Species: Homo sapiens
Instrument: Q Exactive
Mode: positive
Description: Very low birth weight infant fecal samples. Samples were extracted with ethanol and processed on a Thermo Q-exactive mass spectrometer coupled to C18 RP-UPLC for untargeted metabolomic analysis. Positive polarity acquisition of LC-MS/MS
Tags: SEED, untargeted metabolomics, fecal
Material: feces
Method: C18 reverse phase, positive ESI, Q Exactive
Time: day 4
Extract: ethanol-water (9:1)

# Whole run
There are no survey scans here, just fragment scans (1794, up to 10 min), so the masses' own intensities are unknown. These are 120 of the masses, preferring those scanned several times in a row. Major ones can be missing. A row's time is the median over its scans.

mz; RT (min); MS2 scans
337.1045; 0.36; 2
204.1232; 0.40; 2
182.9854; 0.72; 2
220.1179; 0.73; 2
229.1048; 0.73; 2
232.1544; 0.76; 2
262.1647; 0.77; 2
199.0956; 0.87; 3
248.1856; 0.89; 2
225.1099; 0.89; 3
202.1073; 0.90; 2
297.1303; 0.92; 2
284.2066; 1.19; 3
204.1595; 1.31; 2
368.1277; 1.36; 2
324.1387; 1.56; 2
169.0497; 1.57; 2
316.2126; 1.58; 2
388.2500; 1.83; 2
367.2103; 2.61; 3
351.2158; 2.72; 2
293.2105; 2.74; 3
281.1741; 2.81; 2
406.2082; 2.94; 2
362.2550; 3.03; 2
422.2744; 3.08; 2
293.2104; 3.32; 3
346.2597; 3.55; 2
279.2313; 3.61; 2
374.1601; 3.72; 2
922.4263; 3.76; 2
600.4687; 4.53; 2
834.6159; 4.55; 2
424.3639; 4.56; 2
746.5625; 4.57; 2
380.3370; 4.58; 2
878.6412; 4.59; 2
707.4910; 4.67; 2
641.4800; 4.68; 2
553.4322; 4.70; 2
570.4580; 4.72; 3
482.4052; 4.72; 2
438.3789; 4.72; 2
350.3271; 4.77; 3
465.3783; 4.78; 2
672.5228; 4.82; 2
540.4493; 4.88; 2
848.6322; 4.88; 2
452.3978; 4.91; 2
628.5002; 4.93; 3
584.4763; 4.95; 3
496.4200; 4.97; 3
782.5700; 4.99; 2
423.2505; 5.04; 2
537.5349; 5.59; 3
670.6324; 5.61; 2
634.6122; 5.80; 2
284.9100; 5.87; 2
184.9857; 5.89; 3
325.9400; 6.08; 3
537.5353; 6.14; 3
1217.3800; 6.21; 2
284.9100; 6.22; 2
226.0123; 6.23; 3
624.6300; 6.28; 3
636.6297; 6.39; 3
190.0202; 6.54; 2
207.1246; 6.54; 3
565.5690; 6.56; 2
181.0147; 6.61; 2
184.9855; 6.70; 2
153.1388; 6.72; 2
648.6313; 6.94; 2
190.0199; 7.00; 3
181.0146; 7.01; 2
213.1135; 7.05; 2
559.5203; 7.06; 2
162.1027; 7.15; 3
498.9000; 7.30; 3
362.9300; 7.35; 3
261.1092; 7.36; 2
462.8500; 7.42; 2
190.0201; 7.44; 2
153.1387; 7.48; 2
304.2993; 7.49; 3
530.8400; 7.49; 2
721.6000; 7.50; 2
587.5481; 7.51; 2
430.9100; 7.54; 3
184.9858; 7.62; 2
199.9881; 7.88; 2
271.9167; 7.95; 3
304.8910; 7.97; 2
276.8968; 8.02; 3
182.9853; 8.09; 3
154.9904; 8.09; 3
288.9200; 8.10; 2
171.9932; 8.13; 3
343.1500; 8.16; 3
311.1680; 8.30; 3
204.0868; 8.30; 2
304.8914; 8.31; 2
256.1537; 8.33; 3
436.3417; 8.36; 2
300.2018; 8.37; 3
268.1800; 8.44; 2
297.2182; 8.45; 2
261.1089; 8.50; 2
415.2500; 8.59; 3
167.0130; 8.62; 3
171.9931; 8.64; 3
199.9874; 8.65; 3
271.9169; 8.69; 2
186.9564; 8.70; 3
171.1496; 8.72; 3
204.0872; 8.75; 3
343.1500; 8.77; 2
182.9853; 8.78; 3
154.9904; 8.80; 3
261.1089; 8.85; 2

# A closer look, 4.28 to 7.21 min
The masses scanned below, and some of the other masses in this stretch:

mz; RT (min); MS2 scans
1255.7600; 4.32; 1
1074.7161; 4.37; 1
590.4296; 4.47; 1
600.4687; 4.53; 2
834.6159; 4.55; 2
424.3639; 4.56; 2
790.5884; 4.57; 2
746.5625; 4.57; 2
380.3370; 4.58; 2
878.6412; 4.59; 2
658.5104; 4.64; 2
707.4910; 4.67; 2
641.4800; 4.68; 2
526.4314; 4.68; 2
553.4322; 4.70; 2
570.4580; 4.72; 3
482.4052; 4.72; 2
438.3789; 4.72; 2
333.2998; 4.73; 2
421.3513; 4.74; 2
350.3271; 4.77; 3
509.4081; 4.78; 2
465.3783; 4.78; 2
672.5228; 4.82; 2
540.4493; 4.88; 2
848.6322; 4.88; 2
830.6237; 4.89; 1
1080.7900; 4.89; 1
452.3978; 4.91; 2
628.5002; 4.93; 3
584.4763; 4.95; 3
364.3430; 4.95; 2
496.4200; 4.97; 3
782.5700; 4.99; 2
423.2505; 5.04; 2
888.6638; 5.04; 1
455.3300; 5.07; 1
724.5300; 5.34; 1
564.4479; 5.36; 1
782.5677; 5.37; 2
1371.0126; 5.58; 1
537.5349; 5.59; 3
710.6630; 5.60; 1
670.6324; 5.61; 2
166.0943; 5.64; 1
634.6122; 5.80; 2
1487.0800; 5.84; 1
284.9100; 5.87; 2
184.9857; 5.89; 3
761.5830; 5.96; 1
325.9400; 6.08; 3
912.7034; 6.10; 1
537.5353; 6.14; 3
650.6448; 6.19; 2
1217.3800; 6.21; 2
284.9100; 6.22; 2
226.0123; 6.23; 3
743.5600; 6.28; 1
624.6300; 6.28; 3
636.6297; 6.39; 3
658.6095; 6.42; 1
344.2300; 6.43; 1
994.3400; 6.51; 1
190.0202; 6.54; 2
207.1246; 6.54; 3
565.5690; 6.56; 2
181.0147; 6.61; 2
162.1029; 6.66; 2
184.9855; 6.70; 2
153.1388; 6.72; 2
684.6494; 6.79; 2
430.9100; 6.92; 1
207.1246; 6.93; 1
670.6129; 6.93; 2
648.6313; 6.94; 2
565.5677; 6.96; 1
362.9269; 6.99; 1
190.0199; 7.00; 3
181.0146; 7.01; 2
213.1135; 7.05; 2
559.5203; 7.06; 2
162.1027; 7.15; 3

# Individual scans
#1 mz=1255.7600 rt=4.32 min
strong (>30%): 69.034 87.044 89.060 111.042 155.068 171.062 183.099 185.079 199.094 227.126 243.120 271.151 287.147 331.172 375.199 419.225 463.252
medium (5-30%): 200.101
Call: Small ions: 89.060 C4H9O2+, 87.044 C4H7O2+. Commonly read as 89.060 (polyethylene glycol unit), though other structures fit.

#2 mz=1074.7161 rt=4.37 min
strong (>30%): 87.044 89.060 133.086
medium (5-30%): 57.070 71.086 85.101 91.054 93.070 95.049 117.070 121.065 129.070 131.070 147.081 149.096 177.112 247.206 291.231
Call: Small ions: 129.070 C10H9+, 117.070 C9H9+, 93.070 C7H9+, 91.054 C7H7+, 89.060 C4H9O2+, 87.044 C4H7O2+, 85.101 C6H13+, 71.086 C5H11+, 57.070 C4H9+. Commonly read as 89.060 (polyethylene glycol unit), though other structures fit.

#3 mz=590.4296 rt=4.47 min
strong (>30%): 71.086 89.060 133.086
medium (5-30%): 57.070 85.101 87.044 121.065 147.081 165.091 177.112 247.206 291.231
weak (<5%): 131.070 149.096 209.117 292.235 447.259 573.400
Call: [M+NH4]+ of C31H56O9; a weak lead is CCCCCCCCCc1ccc(OCCOCCOCCOCCOCCOCCOCCOCCO)cc1 or something close to it.
Peak assignments:
291.231 = C19H31O2+
247.206 = C17H27O+
209.117 = C12H17O3+
165.091 = C10H13O2+
149.096 = C10H13O+
147.081 = C10H11O+
131.070 = C6H11O3+
121.065 = C8H9O+
87.044 = C4H7O2+
85.101 = C6H13+
71.086 = C5H11+
57.070 = C4H9+
Structure candidates for C31H56O9 [M+NH4]+, most likely first:
CCCCCCCCCc1ccc(OCCOCCOCCOCCOCCOCCOCCOCCO)cc1, p=0.30
CCCCCCC(C)(C)c1ccc(OCCOCCOCCOCCOCCOCCOCCOCCO)cc1, p=0.20
other, p=0.50

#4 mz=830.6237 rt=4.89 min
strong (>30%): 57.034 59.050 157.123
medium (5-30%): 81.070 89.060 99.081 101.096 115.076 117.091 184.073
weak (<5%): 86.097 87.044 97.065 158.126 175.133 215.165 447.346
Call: Ion formula probably C42H88NO14+.
Peak assignments:
215.165 = C12H23O3+
157.123 = C9H17O2+
117.091 = C6H13O2+
115.076 = C6H11O2+
101.096 = C6H13O+
99.081 = C6H11O+
89.060 = C4H9O2+
87.044 = C4H7O2+
81.070 = C6H9+
59.050 = C3H7O+
57.034 = C3H5O+
Structure candidates for C42H84O14 [M+NH4]+, most likely first:
C=CCOCC(C)OCC(C)OCC(C)OCC(C)OCC(C)OCC(C)OCC(C)OCC(C)OCC(C)OCC(C)OCC(C)OCC(C)OCC(C)O (in silico), p=0.08
C=CCOC(C)COC(C)COC(C)COC(C)COC(C)COC(C)COC(C)COC(C)COC(C)COC(C)COC(C)COC(C)COC(C)CO (in silico), p=0.05
other, p=0.87

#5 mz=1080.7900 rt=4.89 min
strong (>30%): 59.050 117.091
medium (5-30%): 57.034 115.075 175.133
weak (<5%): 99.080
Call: Tentatively CC(O)COC(C)COC(C)COC(C)COC(C)COC(C)COC(C)COC(C)COC(C)COC(C)COC(C)COC(C)COC(C)COC(C)COC(C)COC(C)COC(C)COC(C)CO (C54H110O19, [M+NH4]+).
Peak assignments:
175.133 = C9H19O3+
117.091 = C6H13O2+
115.075 = C6H11O2+
59.050 = C3H7O+
57.034 = C3H5O+
Structure candidates for C54H110O19 [M+NH4]+, most likely first:
CC(O)COC(C)COC(C)COC(C)COC(C)COC(C)COC(C)COC(C)COC(C)COC(C)COC(C)COC(C)COC(C)COC(C)COC(C)COC(C)COC(C)COC(C)CO, p=0.56
other, p=0.44

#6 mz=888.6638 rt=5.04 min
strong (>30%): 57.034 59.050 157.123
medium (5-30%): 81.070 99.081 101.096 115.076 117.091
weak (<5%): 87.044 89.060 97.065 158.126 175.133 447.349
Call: Ion formula probably C45H94NO15+.
Peak assignments:
157.123 = C9H17O2+
117.091 = C6H13O2+
115.076 = C6H11O2+
101.096 = C6H13O+
99.081 = C6H11O+
87.044 = C4H7O2+
81.070 = C6H9+
59.050 = C3H7O+
57.034 = C3H5O+
Structure candidates for C45H90O15 [M+NH4]+, most likely first:
C=CCOC(C)COC(C)COC(C)COC(C)COC(C)COC(C)COC(C)COC(C)COC(C)COC(C)COC(C)COC(C)COC(C)COC(C)CO (in silico), p=0.10
other, p=0.90

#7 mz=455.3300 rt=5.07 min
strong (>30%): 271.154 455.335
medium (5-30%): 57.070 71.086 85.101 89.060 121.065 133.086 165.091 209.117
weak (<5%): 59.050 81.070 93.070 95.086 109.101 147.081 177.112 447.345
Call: Small ions: 109.101 C8H13+, 95.086 C7H11+, 93.070 C7H9+, 89.060 C4H9O2+, 85.101 C6H13+, 81.070 C6H9+, 71.086 C5H11+, 59.050 C3H7O+, 57.070 C4H9+. Commonly read as 89.060 (polyethylene glycol unit), though other structures fit.

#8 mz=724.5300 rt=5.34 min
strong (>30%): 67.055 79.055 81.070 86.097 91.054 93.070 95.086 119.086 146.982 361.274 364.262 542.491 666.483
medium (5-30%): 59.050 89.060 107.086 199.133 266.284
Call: Ion formula probably C41H75NO7P+.
Peak assignments:
666.483 = C38H69NO6P+
361.274 = C23H37O3+
266.284 = C18H36N+
199.133 = C11H19O3+
119.086 = C9H11+
107.086 = C8H11+
95.086 = C7H11+
93.070 = C7H9+
91.054 = C7H7+
86.097 = C5H12N+
81.070 = C6H9+
79.055 = C6H7+
67.055 = C5H7+
59.050 = C3H7O+

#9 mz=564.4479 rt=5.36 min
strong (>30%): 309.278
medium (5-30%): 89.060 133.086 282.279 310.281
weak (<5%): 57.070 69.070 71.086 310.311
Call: [M+NH4]+ of C30H58O8; a weak lead is CCCCCCCCC=CCCCCCCCC(=O)OCCOCCOCCOCCOCCOCCO or something close to it. Class: Fatty Acyls.
Peak assignments:
309.278 = C20H37O2+
282.279 = C18H36NO+
57.070 = C4H9+

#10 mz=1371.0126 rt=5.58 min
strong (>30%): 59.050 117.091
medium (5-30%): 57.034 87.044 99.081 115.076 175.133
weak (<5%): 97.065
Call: Small ions: 87.044 C4H7O2+, 59.050 C3H7O+, 57.034 C3H5O+.

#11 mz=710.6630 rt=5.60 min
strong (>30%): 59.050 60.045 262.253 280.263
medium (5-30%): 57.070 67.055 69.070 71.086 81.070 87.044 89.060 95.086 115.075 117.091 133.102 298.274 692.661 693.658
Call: Ion C44H88NO5+, likely [M+H]+ of C44H87NO5; structure open.
Peak assignments:
298.274 = C18H36NO2+
280.263 = C18H34NO+
262.253 = C18H32N+
133.102 = C10H13+
117.091 = C6H13O2+
115.075 = C6H11O2+
95.086 = C7H11+
87.044 = C4H7O2+
81.070 = C6H9+
71.086 = C5H11+
69.070 = C5H9+
67.055 = C5H7+
60.045 = C2H6NO+
59.050 = C3H7O+
57.070 = C4H9+

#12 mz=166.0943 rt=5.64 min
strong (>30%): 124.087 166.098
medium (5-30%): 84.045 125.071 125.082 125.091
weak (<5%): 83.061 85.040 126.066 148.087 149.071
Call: Formula candidates: C6H13N3NaO+, score 0.44. Small ions: 84.045 C4H6NO+.

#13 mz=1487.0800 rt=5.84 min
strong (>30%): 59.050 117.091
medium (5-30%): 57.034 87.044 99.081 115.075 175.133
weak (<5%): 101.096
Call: Small ions: 87.044 C4H7O2+, 59.050 C3H7O+, 57.034 C3H5O+.

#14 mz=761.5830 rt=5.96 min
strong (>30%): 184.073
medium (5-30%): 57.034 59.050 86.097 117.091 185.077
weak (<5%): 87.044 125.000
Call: Small ions: 86.097 C5H12N+, 59.050 C3H7O+, 57.034 C3H5O+.

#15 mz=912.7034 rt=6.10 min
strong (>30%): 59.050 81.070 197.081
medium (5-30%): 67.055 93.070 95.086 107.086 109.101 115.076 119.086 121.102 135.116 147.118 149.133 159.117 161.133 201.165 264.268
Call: Ion C59H94NO6+, likely [M+NH4]+ of C59H90O6; structure open.
Peak assignments:
264.268 = C18H34N+
201.165 = C15H21+
197.081 = C10H13O4+
161.133 = C12H17+
159.117 = C12H15+
149.133 = C11H17+
147.118 = C11H15+
135.116 = C10H15+
121.102 = C9H13+
119.086 = C9H11+
115.076 = C6H11O2+
109.101 = C8H13+
107.086 = C8H11+
95.086 = C7H11+
93.070 = C7H9+
81.070 = C6H9+
67.055 = C5H7+
59.050 = C3H7O+

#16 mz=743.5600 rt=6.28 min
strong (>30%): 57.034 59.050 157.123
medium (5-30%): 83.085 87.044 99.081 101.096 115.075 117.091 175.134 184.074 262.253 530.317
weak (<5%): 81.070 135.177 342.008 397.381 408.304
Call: Small ions: 87.044 C4H7O2+, 83.085 C6H11+, 59.050 C3H7O+, 57.034 C3H5O+.

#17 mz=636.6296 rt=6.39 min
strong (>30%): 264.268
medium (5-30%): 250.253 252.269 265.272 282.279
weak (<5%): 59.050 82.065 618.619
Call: Level 3: Cer 18:1;O2/23:0 | C41H81NO3 | [M+H]+.
Peak assignments:
282.279 = C18H36NO+
264.268 = C18H34N+
252.269 = C17H34N+
250.253 = C17H32N+
82.065 = C5H8N+

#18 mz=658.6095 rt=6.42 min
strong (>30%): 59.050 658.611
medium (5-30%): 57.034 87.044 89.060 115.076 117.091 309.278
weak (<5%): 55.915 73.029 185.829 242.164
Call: Elutes with scan 17, and the two masses fit one molecule, C41H81NO3, as [M+H]+ there and [M+Na]+ here. That would make the ion C41H81NNaO3+.
Peak assignments:
658.611 = C41H81NNaO3+ (precursor)
117.091 = C6H13O2+
115.076 = C6H11O2+
87.044 = C4H7O2+
73.029 = C3H5O2+
59.050 = C3H7O+
57.034 = C3H5O+

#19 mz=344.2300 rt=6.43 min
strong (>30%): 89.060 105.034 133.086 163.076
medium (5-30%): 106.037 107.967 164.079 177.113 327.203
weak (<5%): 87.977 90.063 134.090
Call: [M+NH4]+ of C14H30O8, probably heptaethylene glycol, OCCOCCOCCOCCOCCOCCOCCO.
Peak assignments:
327.203 = C14H31O8+
177.113 = C8H17O4+ (piece *CCOCCOCCOCCO)
163.076 = C10H11O2+
133.086 = C6H13O3+ (piece *CCOCCOCCO)
105.034 = C7H5O+
89.060 = C4H9O2+ (piece *CCOCCO)
Structure candidates for C14H30O8 [M+NH4]+, most likely first:
heptaethylene glycol, OCCOCCOCCOCCOCCOCCOCCO, p=0.88
other, p=0.12

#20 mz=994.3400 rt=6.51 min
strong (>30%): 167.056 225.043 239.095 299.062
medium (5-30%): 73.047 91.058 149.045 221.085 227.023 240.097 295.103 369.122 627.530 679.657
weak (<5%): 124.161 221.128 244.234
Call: Reads as siloxane background ion.

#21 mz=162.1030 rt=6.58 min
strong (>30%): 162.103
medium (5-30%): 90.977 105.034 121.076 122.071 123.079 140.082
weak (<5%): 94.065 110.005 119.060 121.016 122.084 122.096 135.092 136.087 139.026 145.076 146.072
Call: Ion C9H12N3+, likely [M+H]+ of C9H11N3; structure open.
Peak assignments:
162.103 = C9H12N3+ (precursor)
146.072 = C8H8N3+
145.076 = C9H9N2+
136.087 = C7H10N3+
135.092 = C8H11N2+
123.079 = C6H9N3+•
122.096 = C8H12N+
122.084 = C7H10N2+•
122.071 = C6H8N3+
121.076 = C7H9N2+
119.060 = C7H7N2+
94.065 = C6H8N+

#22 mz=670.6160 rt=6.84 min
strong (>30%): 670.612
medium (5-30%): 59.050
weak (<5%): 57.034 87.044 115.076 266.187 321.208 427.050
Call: A weak lead: Cer 42:2;O2, C42H81NO3, [M+Na]+. This ion alone may not settle the call.
Peak assignments:
670.612 = C42H81NNaO3+ (precursor)
115.076 = C6H11O2+
87.044 = C4H7O2+
59.050 = C3H7O+
57.034 = C3H5O+

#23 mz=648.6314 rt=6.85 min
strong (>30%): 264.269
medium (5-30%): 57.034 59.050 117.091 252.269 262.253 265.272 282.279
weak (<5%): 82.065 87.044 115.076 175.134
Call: Comes out with scan 22, and the two masses fit one molecule, C42H81NO3, as [M+Na]+ there and [M+H]+ here. [M+H]+ of Cer 18:1;O2/24:1, C42H81NO3 (rule-based lipid annotation). Double-bond positions are not determined.
Peak assignments:
282.279 = C18H36NO+
264.269 = C18H34N+
262.253 = C18H32N+
252.269 = C17H34N+
117.091 = C6H13O2+
87.044 = C4H7O2+
59.050 = C3H7O+
57.034 = C3H5O+

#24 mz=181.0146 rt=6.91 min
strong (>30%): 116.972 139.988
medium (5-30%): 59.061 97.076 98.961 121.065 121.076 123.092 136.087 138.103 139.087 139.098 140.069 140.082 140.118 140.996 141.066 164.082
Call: Probably not a sample metabolite as such: nickel adduct ion, NiC6H9N3+.

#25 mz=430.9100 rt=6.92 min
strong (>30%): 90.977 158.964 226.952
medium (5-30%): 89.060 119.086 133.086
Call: Reads as salt cluster ion.

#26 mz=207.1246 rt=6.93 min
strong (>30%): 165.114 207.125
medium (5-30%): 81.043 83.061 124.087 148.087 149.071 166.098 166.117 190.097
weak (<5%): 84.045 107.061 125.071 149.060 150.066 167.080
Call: Ion C10H15N4O+, likely [M+H]+ of C10H14N4O; structure open.
Peak assignments:
207.125 = C10H15N4O+ (precursor)
190.097 = C10H12N3O+
166.098 = C8H12N3O+
165.114 = C8H13N4+
149.071 = C8H9N2O+
148.087 = C8H10N3+
125.071 = C6H9N2O+
124.087 = C6H10N3+
83.061 = C4H7N2+

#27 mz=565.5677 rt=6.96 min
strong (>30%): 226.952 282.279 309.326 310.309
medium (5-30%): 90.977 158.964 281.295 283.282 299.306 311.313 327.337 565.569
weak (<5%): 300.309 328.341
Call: [M+H]+ of C36H72N2O2; probably N-[2-(hexadecanoylamino)ethyl]octadecanamide, CCCCCCCCCCCCCCCCCC(=O)NCCNC(=O)CCCCCCCCCCCCCCC or a near isomer.
Peak assignments:
565.569 = C36H73N2O2+ (precursor)
327.337 = C20H43N2O+
310.309 = C20H40NO+
309.326 = C20H41N2+
299.306 = C18H39N2O+
282.279 = C18H36NO+
281.295 = C18H37N2+

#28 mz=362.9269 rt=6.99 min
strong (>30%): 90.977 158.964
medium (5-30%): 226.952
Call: Reads as salt cluster ion.

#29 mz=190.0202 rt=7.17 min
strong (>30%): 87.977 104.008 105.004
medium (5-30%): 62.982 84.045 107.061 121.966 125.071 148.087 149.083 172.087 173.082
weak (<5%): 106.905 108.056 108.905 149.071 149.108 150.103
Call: Unknown.

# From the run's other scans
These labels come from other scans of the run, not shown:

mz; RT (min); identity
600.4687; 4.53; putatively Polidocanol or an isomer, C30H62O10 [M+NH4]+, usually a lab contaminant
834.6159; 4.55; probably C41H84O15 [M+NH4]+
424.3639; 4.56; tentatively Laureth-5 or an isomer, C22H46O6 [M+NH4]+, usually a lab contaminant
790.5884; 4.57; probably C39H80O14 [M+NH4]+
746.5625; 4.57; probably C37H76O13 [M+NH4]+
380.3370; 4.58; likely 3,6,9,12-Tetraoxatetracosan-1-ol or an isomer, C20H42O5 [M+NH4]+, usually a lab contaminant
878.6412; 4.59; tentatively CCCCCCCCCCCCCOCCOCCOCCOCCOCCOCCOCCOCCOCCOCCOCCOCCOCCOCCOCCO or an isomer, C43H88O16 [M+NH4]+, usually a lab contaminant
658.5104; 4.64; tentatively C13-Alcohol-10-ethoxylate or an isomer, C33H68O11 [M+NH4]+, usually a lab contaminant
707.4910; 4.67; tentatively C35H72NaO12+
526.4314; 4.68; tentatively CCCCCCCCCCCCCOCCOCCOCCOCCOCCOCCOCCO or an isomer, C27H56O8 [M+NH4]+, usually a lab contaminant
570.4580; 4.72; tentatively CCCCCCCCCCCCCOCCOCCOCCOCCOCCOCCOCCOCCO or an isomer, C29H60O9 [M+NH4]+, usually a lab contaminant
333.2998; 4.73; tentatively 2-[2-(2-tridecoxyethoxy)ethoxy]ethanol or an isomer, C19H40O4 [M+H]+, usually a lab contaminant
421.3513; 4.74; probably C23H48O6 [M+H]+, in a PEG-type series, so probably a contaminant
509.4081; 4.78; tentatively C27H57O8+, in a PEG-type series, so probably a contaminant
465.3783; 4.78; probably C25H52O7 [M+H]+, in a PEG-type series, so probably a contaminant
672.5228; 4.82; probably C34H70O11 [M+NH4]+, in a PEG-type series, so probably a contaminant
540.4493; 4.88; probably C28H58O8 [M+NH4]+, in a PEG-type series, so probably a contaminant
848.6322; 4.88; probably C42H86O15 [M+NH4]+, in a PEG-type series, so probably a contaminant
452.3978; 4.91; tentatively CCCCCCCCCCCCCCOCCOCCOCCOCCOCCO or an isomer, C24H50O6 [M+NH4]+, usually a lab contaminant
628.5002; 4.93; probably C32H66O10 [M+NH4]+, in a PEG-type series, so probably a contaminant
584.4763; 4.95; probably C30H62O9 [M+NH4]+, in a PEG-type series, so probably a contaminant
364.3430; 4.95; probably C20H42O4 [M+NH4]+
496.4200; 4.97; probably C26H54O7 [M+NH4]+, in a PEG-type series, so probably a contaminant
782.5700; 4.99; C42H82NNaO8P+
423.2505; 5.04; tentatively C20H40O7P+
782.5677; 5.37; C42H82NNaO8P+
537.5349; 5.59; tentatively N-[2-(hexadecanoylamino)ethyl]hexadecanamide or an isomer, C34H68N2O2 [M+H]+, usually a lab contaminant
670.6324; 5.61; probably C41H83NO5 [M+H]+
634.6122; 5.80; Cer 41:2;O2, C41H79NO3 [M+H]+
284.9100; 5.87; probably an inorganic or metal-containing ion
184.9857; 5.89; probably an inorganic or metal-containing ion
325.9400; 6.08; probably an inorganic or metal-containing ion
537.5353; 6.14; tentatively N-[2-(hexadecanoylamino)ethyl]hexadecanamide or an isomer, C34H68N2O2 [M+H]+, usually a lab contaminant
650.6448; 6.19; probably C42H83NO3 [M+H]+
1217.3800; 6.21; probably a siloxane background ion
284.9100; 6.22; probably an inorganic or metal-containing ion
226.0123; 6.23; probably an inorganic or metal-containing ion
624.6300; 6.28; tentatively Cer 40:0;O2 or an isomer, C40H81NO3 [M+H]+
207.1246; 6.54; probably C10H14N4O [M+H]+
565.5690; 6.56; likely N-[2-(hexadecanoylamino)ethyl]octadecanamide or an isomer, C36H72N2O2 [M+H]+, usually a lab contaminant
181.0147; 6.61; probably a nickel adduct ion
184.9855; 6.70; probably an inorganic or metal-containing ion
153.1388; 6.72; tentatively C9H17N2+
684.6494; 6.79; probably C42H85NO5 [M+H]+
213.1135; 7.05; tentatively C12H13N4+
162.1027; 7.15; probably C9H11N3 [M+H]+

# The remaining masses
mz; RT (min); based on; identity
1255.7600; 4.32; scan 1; unknown
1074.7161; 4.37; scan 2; unknown
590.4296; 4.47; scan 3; tentatively CCCCCCCCCc1ccc(OCCOCCOCCOCCOCCOCCOCCOCCO)cc1 or an isomer, C31H56O9 [M+NH4]+, usually a lab contaminant
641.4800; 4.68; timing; probably [M+H]+ of the molecule that gives 658.5104 (tentatively C13-Alcohol-10-ethoxylate or an isomer), usually a lab contaminant
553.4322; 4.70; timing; probably [M+H]+ of the molecule that gives 570.4580 (tentatively CCCCCCCCCCCCCOCCOCCOCCOCCOCCOCCOCCOCCO or an isomer), usually a lab contaminant
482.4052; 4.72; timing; probably [M+NH4]+ of the molecule that gives 465.3783 (C25H52O7), in a PEG-type series, so probably a contaminant
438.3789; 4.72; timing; probably [M+NH4]+ of the molecule that gives 421.3513 (C23H48O6), in a PEG-type series, so probably a contaminant
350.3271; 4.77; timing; probably [M+NH4]+ of the molecule that gives 333.2998 (tentatively 2-[2-(2-tridecoxyethoxy)ethoxy]ethanol or an isomer), usually a lab contaminant
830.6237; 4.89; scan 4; tentatively C42H88NO14+
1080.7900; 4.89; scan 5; tentatively CC(O)COC(C)COC(C)COC(C)COC(C)COC(C)COC(C)COC(C)COC(C)COC(C)COC(C)COC(C)COC(C)COC(C)COC(C)COC(C)COC(C)COC(C)CO, C54H110O19 [M+NH4]+, usually a lab contaminant
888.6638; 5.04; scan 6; tentatively C45H94NO15+
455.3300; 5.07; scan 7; unknown
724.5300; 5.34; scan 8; tentatively C41H75NO7P+
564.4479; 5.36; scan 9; tentatively CCCCCCCCC=CCCCCCCCC(=O)OCCOCCOCCOCCOCCOCCO or an isomer, C30H58O8 [M+NH4]+, usually a lab contaminant
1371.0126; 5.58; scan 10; unknown
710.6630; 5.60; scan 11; probably C44H87NO5 [M+H]+
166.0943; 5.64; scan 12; unknown
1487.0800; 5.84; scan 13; unknown
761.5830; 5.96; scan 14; unknown
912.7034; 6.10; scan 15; probably C59H90O6 [M+NH4]+
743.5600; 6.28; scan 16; unknown
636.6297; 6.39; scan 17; Cer 18:1;O2/23:0, C41H81NO3 [M+H]+
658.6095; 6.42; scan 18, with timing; probably [M+Na]+ of the molecule that gives 636.6297 (Cer 18:1;O2/23:0)
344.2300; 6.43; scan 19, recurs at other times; likely heptaethylene glycol, C14H30O8 [M+NH4]+, usually a lab contaminant (perhaps background, or a peak's tail)
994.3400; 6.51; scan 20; probably a siloxane background ion
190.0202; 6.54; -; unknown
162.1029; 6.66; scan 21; probably C9H11N3 [M+H]+
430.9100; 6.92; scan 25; probably a salt cluster ion
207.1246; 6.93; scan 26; probably C10H14N4O [M+H]+
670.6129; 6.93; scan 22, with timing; probably [M+Na]+ of the molecule that gives 648.6313 (Cer 18:1;O2/24:1)
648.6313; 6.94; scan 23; Cer 18:1;O2/24:1, C42H81NO3 [M+H]+
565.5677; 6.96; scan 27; likely N-[2-(hexadecanoylamino)ethyl]octadecanamide or an isomer, C36H72N2O2 [M+H]+, usually a lab contaminant
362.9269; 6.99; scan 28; probably a salt cluster ion
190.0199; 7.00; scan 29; unknown
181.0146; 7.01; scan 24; probably a nickel adduct ion
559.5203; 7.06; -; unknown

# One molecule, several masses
- At 4.64 min, 2 masses probably come from one molecule, tentatively C13-Alcohol-10-ethoxylate or an isomer (C33H68O11), usually a lab contaminant: 658.5104 [M+NH4]+ and 641.4800 [M+H]+.
- At 4.72 min, 2 masses probably come from one molecule, tentatively CCCCCCCCCCCCCOCCOCCOCCOCCOCCOCCOCCOCCO or an isomer (C29H60O9), usually a lab contaminant: 570.4580 [M+NH4]+ and 553.4322 [M+H]+.
- At 4.73 min, 2 masses probably come from one molecule, tentatively 2-[2-(2-tridecoxyethoxy)ethoxy]ethanol or an isomer (C19H40O4), usually a lab contaminant: 333.2998 [M+H]+ and 350.3271 [M+NH4]+.
- At 4.74 min, 2 masses probably come from one molecule, C23H48O6, in a PEG-type series, so probably a contaminant: 421.3513 [M+H]+ and 438.3789 [M+NH4]+.
- At 4.78 min, 2 masses probably come from one molecule, C25H52O7, in a PEG-type series, so probably a contaminant: 465.3783 [M+H]+ and 482.4052 [M+NH4]+.
- At 6.39 min, 2 masses probably come from one molecule, Cer 18:1;O2/23:0 (C41H81NO3): 636.6297 [M+H]+ and 658.6095 [M+Na]+.
- At 6.94 min, 2 masses probably come from one molecule, Cer 18:1;O2/24:1 (C42H81NO3): 648.6313 [M+H]+ and 670.6129 [M+Na]+.